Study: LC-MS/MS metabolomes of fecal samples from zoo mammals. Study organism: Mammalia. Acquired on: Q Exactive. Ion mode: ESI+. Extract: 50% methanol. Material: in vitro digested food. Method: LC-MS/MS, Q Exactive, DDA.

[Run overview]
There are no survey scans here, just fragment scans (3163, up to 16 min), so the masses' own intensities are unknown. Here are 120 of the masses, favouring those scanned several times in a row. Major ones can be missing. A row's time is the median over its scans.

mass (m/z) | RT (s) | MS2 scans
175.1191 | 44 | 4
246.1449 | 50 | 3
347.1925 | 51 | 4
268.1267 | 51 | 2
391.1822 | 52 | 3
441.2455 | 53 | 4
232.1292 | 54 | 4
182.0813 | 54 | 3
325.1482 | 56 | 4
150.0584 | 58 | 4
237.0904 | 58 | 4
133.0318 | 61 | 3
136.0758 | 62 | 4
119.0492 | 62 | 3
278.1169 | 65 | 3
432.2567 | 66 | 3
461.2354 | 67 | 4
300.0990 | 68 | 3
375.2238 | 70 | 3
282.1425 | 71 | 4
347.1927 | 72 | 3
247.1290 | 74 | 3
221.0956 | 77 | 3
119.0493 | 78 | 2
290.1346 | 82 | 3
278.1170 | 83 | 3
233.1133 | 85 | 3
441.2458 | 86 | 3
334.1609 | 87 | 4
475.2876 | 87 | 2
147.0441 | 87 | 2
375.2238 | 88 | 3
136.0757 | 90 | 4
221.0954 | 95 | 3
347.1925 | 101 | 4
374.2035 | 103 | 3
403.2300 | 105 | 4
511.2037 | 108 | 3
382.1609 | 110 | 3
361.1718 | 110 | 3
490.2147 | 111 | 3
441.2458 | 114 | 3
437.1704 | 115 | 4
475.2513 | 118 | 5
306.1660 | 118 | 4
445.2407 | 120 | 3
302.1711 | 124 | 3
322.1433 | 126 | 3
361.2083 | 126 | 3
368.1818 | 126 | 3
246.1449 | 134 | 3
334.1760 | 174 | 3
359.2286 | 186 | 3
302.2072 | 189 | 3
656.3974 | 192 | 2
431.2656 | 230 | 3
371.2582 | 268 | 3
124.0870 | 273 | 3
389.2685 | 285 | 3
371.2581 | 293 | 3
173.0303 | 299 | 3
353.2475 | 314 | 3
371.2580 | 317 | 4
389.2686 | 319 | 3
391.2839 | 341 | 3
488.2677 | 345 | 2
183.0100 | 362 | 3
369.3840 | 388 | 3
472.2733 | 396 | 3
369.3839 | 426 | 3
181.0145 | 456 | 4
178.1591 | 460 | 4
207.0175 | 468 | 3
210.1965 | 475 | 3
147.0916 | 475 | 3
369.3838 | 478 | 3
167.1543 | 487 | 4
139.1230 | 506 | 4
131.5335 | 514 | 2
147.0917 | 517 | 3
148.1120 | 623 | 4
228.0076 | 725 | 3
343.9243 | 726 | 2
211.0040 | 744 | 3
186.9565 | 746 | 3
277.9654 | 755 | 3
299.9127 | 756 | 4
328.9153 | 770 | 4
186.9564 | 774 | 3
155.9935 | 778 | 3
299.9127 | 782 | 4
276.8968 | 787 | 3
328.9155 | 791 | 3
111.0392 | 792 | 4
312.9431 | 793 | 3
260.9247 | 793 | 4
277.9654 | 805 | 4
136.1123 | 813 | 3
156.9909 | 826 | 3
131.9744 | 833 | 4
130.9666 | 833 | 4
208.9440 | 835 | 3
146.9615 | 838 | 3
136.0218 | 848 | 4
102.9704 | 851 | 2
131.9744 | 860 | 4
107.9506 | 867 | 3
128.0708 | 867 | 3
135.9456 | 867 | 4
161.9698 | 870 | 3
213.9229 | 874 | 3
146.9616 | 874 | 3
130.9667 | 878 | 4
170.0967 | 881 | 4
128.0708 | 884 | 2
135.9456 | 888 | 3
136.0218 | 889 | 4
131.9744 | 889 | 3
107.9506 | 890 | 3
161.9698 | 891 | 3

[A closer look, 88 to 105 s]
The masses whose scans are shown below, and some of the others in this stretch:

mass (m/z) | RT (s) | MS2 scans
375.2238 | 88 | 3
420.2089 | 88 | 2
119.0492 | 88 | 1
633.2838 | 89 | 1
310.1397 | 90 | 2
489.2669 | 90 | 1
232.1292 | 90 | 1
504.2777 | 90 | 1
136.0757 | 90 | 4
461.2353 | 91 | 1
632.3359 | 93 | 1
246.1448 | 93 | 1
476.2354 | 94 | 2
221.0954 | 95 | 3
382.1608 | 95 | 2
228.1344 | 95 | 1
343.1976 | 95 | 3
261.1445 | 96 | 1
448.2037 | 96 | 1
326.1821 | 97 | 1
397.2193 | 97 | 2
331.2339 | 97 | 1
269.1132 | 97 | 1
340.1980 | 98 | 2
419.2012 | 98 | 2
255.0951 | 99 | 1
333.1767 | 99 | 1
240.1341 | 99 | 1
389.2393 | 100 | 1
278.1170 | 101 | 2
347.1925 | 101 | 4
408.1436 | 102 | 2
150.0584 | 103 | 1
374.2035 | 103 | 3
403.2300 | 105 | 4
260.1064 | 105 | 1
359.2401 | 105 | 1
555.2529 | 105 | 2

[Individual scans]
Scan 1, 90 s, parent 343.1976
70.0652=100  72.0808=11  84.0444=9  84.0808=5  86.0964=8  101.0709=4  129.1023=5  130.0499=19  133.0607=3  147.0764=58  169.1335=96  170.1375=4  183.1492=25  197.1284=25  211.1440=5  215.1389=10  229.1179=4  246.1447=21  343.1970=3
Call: C15H27N4O5+; most likely C15H26N4O5 as [M+H]+. No structure assigned. Class: Polypeptides.
Peak assignments:
- 70.0652 C4H8N+
- 72.0808 C4H10N+
- 84.0444 C4H6NO+
- 84.0808 C5H10N+
- 86.0964 C5H12N+
- 129.1023 C6H13N2O+
- 130.0499 C5H8NO3+
- 147.0764 C5H11N2O3+
- 169.1335 C9H17N2O+
- 183.1492 C10H19N2O+
- 197.1284 C10H17N2O2+
- 211.1440 C11H19N2O2+
- 215.1389 C10H19N2O3+
- 246.1447 C10H20N3O4+
- 343.1970 precursor
Structure candidates for C15H26N4O5 [M+H]+, most likely first:
- CC(NC(=O)CNC(=O)C(NC(=O)C1CCCN1)C(C)C)C(=O)O (in silico): 0.19
- other: 0.81

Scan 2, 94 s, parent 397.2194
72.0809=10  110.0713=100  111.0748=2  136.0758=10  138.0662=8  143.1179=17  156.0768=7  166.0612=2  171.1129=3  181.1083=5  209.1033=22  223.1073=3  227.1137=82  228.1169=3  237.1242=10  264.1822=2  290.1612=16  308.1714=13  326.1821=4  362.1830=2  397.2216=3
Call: C17H29N6O5+; most likely C17H28N6O5 as [M+H]+. No structure assigned.
Peak assignments:
- 72.0809 C4H10N+
- 110.0713 C5H8N3+
- 136.0758 C8H10NO+
- 138.0662 C6H8N3O+
- 143.1179 C7H15N2O+
- 156.0768 C6H10N3O2+
- 181.1083 C8H13N4O+
- 209.1033 C9H13N4O2+
- 227.1137 C9H15N4O3+
- 237.1242 C12H17N2O3+
- 290.1612 C14H20N5O2+
- 308.1714 C14H22N5O3+
- 397.2216 precursor
Structure candidates for C17H28N6O5 [M+H]+, most likely first:
- CC(C)CC(NC(=O)CN)C(=O)NC(Cc1cnc[nH]1)C(=O)NC(C)C(=O)O (in silico): 0.12
- CCC(C)C(NC(=O)CN)C(=O)NC(Cc1cnc[nH]1)C(=O)NC(C)C(=O)O (in silico): 0.10
- other: 0.78

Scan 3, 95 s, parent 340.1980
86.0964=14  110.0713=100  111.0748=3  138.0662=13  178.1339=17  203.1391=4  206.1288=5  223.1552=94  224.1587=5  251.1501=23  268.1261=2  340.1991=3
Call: [M+H]+ of C15H25N5O4; a weak lead is CC(C)CC(NC(=O)C(N)Cc1cnc[nH]1)C(=O)NC(C)C(=O)O or something close to it. Class: Polypeptides.
Peak assignments:
- 86.0964 C5H12N+
- 110.0713 C5H8N3+
- 138.0662 C6H8N3O+
- 178.1339 C10H16N3+
- 203.1391 C9H19N2O3+
- 206.1288 C11H16N3O+
- 223.1552 C11H19N4O+
- 251.1501 C12H19N4O2+
- 340.1991 precursor
Structure candidates for C15H25N5O4 [M+H]+, most likely first:
- CC(C)CC(NC(=O)C(N)Cc1cnc[nH]1)C(=O)NC(C)C(=O)O: 0.09
- CCC(C)C(NC(=O)C(N)Cc1cnc[nH]1)C(=O)NC(C)C(=O)O: 0.05
- other: 0.86

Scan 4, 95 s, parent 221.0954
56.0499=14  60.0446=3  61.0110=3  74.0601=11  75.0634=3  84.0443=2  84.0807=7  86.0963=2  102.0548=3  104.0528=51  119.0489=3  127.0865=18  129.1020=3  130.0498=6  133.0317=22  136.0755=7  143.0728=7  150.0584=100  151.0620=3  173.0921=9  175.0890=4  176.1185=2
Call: [M+H]+ of C8H16N2O3S; probably Alanyl-methionine, CSCCC(NC(=O)C(C)N)C(=O)O or a near isomer.
Peak assignments:
- 56.0499 C3H6N+
- 74.0601 C3H8NO+
- 84.0807 C5H10N+
- 104.0528 C4H10NS+
- 127.0865 C6H11N2O+
- 130.0498 C5H8NO3+
- 133.0317 C5H9O2S+
- 136.0755 C8H10NO+
- 150.0584 C5H12NO2S+
- 173.0921 C7H13N2O3+
- 175.0890 C7H15N2OS+

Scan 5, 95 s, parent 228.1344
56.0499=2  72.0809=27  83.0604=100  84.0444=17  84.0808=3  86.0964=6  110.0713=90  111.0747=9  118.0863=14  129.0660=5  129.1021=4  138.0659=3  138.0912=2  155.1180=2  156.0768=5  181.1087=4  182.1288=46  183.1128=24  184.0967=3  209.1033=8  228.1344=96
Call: The ion is C10H18N3O3+. Class: Carboxylic acids and derivatives.
Peak assignments:
- 72.0809 C4H10N+
- 83.0604 C4H7N2+
- 84.0444 C4H6NO+
- 86.0964 C5H12N+
- 110.0713 C5H8N3+
- 118.0863 C5H12NO2+
- 129.0660 C5H9N2O2+
- 129.1021 C6H13N2O+
- 156.0768 C6H10N3O2+
- 182.1288 C9H16N3O+
- 183.1128 C9H15N2O2+
- 228.1344 precursor

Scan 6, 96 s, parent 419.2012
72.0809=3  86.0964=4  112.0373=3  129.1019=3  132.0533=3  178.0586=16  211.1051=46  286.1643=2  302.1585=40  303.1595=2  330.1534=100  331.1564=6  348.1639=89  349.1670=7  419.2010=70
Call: Appears at about the same time as scan 2, and the two masses fit one molecule, C17H28N6O5, as [M+H]+ there and [M+Na]+ here. That would make the ion C17H28N6NaO5+.
Peak assignments:
- 86.0964 C5H12N+
- 178.0586 C6H9N3NaO2+
- 211.1051 C8H16N2NaO3+
- 302.1585 C13H21N5NaO2+
- 330.1534 C14H21N5NaO3+
- 348.1639 C14H23N5NaO4+
- 419.2010 precursor

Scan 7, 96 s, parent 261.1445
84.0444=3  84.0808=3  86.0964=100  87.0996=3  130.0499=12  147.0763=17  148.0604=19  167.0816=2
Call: Neutral formula C11H20N2O5 ([M+H]+); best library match Leu-Glu, SMILES CC(C)CC(N)C(=O)NC(CCC(=O)O)C(=O)O. Alternative with the same formula: Isoleucylglutamate (CCC(C)C(N)C(=O)NC(CCC(=O)O)C(=O)O).
Peak assignments:
- 84.0444 C4H6NO+
- 84.0808 C5H10N+
- 86.0964 C5H12N+
- 130.0499 C5H8NO3+
- 147.0763 C5H11N2O3+
- 148.0604 C5H10NO4+

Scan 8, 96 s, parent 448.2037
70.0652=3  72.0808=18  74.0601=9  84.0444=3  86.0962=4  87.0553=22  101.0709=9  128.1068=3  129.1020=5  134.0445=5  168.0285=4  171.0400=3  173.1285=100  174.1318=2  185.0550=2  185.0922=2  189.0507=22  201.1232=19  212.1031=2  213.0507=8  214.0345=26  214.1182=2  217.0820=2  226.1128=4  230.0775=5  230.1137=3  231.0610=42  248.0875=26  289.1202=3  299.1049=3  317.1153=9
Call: C17H30N5O9+; most likely C17H29N5O9 as [M+H]+. No structure assigned.
Peak assignments:
- 72.0808 C4H10N+
- 74.0601 C3H8NO+
- 86.0962 C5H12N+
- 87.0553 C3H7N2O+
- 101.0709 C4H9N2O+
- 129.1020 C6H13N2O+
- 134.0445 C4H8NO4+
- 168.0285 C7H6NO4+
- 173.1285 C8H17N2O2+
- 189.0507 C6H9N2O5+
- 201.1232 C9H17N2O3+
- 213.0507 C8H9N2O5+
- 214.0345 C8H8NO6+
- 230.0775 C8H12N3O5+
- 231.0610 C8H11N2O6+
- 248.0875 C8H14N3O6+

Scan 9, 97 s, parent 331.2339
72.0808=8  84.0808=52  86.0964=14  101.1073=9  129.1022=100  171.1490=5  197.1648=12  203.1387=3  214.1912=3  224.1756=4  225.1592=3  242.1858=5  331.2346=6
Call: [M+H]+ of C15H30N4O4; a weak lead is Lys-Ala-Leu, CC(C)CC(NC(=O)C(C)NC(=O)C(N)CCCCN)C(=O)O or something close to it. Class: Polypeptides.
Peak assignments:
- 72.0808 C4H10N+
- 84.0808 C5H10N+
- 86.0964 C5H12N+
- 101.1073 C5H13N2+
- 129.1022 C6H13N2O+
- 171.1490 C9H19N2O+
- 197.1648 C11H21N2O+
- 242.1858 C12H24N3O2+
- 331.2346 precursor

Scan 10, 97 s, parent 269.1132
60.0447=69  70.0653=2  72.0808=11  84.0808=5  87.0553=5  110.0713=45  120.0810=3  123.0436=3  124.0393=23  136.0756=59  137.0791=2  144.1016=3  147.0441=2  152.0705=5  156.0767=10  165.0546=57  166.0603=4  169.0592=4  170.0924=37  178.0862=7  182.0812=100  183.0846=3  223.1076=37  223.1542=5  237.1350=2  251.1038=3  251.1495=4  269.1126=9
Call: Formula C12H16N2O5, ion [M+H]+. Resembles Ser-Tyr (NC(CO)C(=O)NC(Cc1ccc(O)cc1)C(=O)O) but not peak for peak; possibly an isomer.
Peak assignments:
- 60.0447 C2H6NO+
- 87.0553 C3H7N2O+
- 123.0436 C7H7O2+
- 136.0756 C8H10NO+
- 147.0441 C9H7O2+
- 165.0546 C9H9O3+
- 178.0862 C10H12NO2+
- 182.0812 C9H12NO3+
- 223.1076 C11H15N2O3+
- 269.1126 precursor

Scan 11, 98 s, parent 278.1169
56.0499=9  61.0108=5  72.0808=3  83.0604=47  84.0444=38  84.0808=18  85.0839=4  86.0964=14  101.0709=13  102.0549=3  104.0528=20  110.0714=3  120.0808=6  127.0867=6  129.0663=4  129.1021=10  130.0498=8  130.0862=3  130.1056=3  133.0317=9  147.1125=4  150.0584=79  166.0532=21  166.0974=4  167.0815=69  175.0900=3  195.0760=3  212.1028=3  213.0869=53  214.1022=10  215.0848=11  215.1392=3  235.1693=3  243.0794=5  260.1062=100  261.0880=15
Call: The ion is C10H20N3O4S+.
Peak assignments:
- 56.0499 C3H6N+
- 61.0108 C2H5S+
- 83.0604 C4H7N2+
- 84.0444 C4H6NO+
- 84.0808 C5H10N+
- 86.0964 C5H12N+
- 101.0709 C4H9N2O+
- 104.0528 C4H10NS+
- 120.0808 C8H10N+
- 127.0867 C6H11N2O+
- 129.0663 C5H9N2O2+
- 129.1021 C6H13N2O+
- 130.0498 C5H8NO3+
- 133.0317 C5H9O2S+
- 150.0584 C5H12NO2S+
- 166.0532 C5H12NO3S+
- 167.0815 C8H11N2O2+
- 213.0869 C9H13N2O4+
- 215.0848 C9H15N2O2S+
- 243.0794 C10H15N2O3S+
- 260.1062 C10H18N3O3S+

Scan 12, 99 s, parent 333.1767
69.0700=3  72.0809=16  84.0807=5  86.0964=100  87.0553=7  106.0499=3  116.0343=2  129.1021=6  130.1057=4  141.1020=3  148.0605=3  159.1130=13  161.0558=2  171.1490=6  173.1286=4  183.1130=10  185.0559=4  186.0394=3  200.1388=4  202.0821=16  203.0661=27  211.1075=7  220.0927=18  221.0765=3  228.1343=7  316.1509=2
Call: C13H25N4O6+; most likely C13H24N4O6 as [M+H]+. No structure assigned.
Peak assignments:
- 72.0809 C4H10N+
- 84.0807 C5H10N+
- 86.0964 C5H12N+
- 87.0553 C3H7N2O+
- 129.1021 C6H13N2O+
- 159.1130 C7H15N2O2+
- 171.1490 C9H19N2O+
- 183.1130 C9H15N2O2+
- 200.1388 C9H18N3O2+
- 202.0821 C7H12N3O4+
- 203.0661 C7H11N2O5+
- 211.1075 C10H15N2O3+
- 220.0927 C7H14N3O5+
- 228.1343 C10H18N3O3+

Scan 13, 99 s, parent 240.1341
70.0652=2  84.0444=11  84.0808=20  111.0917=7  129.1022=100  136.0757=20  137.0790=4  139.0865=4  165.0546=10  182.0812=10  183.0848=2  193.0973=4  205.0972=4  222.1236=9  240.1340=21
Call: The ion is C11H18N3O3+.
Peak assignments:
- 84.0444 C4H6NO+
- 84.0808 C5H10N+
- 111.0917 C6H11N2+
- 129.1022 C6H13N2O+
- 136.0757 C8H10NO+
- 165.0546 C9H9O3+
- 182.0812 C9H12NO3+
- 193.0973 C10H13N2O2+
- 205.0972 C11H13N2O2+
- 222.1236 C11H16N3O2+
- 240.1340 precursor

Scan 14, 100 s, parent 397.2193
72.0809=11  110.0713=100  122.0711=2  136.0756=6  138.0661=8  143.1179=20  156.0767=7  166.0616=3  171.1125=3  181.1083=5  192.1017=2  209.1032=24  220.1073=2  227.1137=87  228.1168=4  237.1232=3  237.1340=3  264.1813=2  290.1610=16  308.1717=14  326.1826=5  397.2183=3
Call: C17H29N6O5+; most likely C17H28N6O5 as [M+H]+. No structure assigned.
Peak assignments:
- 72.0809 C4H10N+
- 110.0713 C5H8N3+
- 136.0756 C8H10NO+
- 138.0661 C6H8N3O+
- 143.1179 C7H15N2O+
- 156.0767 C6H10N3O2+
- 181.1083 C8H13N4O+
- 209.1032 C9H13N4O2+
- 227.1137 C9H15N4O3+
- 290.1610 C14H20N5O2+
- 308.1717 C14H22N5O3+
- 326.1826 C14H24N5O4+
- 397.2183 precursor
Structure candidates for C17H28N6O5 [M+H]+, most likely first:
- CC(C)CC(NC(=O)CN)C(=O)NC(Cc1cnc[nH]1)C(=O)NC(C)C(=O)O (in silico): 0.12
- CCC(C)C(NC(=O)CN)C(=O)NC(Cc1cnc[nH]1)C(=O)NC(C)C(=O)O (in silico): 0.10
- other: 0.78

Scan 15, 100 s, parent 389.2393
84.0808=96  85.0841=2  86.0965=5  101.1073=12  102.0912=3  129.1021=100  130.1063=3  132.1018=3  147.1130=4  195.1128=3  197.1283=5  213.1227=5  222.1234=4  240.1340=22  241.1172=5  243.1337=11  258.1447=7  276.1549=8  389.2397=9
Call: Level 3: related to the [M+H]+ ion of H-Lys-Leu-OH, CC(C)CC(NC(=O)C(N)CCCCN)C(=O)O, with +C5H7NO3 (+129.0426 Da). 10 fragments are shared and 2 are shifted. Ion C17H33N4O6+, neutral C17H32N4O6. Treat the relationship as a lead only.
Peak assignments:
- 84.0808 C5H10N+
- 86.0965 C5H12N+
- 101.1073 C5H13N2+
- 129.1021 C6H13N2O+
- 132.1018 C6H14NO2+
- 147.1130 C6H15N2O2+
- 213.1227 C10H17N2O3+
- 243.1337 C11H19N2O4+
- 258.1447 C11H20N3O4+
- 276.1549 C11H22N3O5+
- 389.2397 precursor

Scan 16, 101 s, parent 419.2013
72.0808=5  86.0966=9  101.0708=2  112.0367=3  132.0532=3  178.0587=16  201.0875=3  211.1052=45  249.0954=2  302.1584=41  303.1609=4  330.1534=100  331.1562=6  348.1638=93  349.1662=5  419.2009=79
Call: Appears at about the same time as scan 2, and the two masses fit one molecule, C17H28N6O5, as [M+H]+ there and [M+Na]+ here. The ion is then C17H28N6NaO5+.
Peak assignments:
- 72.0808 C4H10N+
- 86.0966 C5H12N+
- 178.0587 C6H9N3NaO2+
- 211.1052 C8H16N2NaO3+
- 302.1584 C13H21N5NaO2+
- 330.1534 C14H21N5NaO3+
- 348.1638 C14H23N5NaO4+
- 419.2009 precursor

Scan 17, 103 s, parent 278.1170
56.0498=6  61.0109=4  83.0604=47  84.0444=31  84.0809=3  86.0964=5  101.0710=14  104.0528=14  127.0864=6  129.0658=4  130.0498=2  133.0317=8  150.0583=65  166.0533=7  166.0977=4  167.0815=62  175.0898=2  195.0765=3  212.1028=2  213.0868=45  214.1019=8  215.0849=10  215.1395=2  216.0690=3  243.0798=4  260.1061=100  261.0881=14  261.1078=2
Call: C10H20N3O4S+; most likely C10H19N3O4S as [M+H]+. No structure assigned.
Peak assignments:
- 56.0498 C3H6N+
- 61.0109 C2H5S+
- 83.0604 C4H7N2+
- 84.0444 C4H6NO+
- 86.0964 C5H12N+
- 101.0710 C4H9N2O+
- 104.0528 C4H10NS+
- 127.0864 C6H11N2O+
- 129.0658 C5H9N2O2+
- 133.0317 C5H9O2S+
- 150.0583 C5H12NO2S+
- 166.0533 C5H12NO3S+
- 166.0977 C8H12N3O+
- 167.0815 C8H11N2O2+
- 213.0868 C9H13N2O4+
- 215.0849 C9H15N2O2S+
- 243.0798 C10H15N2O3S+
- 260.1061 C10H18N3O3S+
Structure candidates for C10H19N3O4S [M+H]+, most likely first:
- Gln-Met, CSCCC(NC(=O)C(N)CCC(N)=O)C(=O)O: 0.45
- other: 0.55

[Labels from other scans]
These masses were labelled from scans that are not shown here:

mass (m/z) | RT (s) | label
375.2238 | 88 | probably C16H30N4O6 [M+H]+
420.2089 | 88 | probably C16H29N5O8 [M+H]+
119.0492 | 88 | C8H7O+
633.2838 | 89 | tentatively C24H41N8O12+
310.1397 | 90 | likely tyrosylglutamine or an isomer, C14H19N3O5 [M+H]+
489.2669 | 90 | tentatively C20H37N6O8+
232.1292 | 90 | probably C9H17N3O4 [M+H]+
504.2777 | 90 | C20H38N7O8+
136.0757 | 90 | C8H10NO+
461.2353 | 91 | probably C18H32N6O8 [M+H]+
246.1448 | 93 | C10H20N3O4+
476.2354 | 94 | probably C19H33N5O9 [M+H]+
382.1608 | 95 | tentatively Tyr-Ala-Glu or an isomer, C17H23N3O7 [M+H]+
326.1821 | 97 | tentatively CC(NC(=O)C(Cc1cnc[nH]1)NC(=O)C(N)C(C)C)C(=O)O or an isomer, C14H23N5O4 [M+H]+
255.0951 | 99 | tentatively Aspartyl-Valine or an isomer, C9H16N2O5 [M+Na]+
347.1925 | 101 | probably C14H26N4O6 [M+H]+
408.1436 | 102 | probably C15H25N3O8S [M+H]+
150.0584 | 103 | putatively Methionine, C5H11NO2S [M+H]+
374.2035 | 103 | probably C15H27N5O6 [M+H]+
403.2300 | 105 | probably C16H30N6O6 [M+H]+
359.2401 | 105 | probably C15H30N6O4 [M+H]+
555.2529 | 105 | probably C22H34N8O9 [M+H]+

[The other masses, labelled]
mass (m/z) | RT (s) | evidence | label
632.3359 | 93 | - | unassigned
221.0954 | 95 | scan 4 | likely Alanyl-methionine or an isomer, C8H16N2O3S [M+H]+
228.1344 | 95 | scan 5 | C10H18N3O3+
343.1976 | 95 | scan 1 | probably C15H26N4O5 [M+H]+
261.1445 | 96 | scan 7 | putatively Leu-Glu or an isomer, C11H20N2O5 [M+H]+
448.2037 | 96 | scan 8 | probably C17H29N5O9 [M+H]+
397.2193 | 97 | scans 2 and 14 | probably C17H28N6O5 [M+H]+
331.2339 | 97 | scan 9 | tentatively Lys-Ala-Leu or an isomer, C15H30N4O4 [M+H]+
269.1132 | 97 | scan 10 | tentatively Ser-Tyr or an isomer, C12H16N2O5 [M+H]+
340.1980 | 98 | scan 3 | tentatively CC(C)CC(NC(=O)C(N)Cc1cnc[nH]1)C(=O)NC(C)C(=O)O or an isomer, C15H25N5O4 [M+H]+
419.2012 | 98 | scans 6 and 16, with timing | probably [M+Na]+ of the molecule that gives 397.2193 (C17H28N6O5)
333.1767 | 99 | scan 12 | probably C13H24N4O6 [M+H]+
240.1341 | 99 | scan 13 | C11H18N3O3+
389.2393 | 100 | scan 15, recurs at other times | probably C17H32N4O6 [M+H]+ (perhaps background, or a peak's tail)
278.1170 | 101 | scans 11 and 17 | probably C10H19N3O4S [M+H]+
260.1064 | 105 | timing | probably [M+H-H2O]+ of the molecule that gives 278.1170 (C10H19N3O4S)

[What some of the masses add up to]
- At 97 s, 2 masses probably come from one molecule, C17H28N6O5: 397.2193 [M+H]+ and 419.2012 [M+Na]+.
- At 101 s, 2 masses probably come from one molecule, C10H19N3O4S: 278.1170 [M+H]+ and 260.1064 [M+H-H2O]+.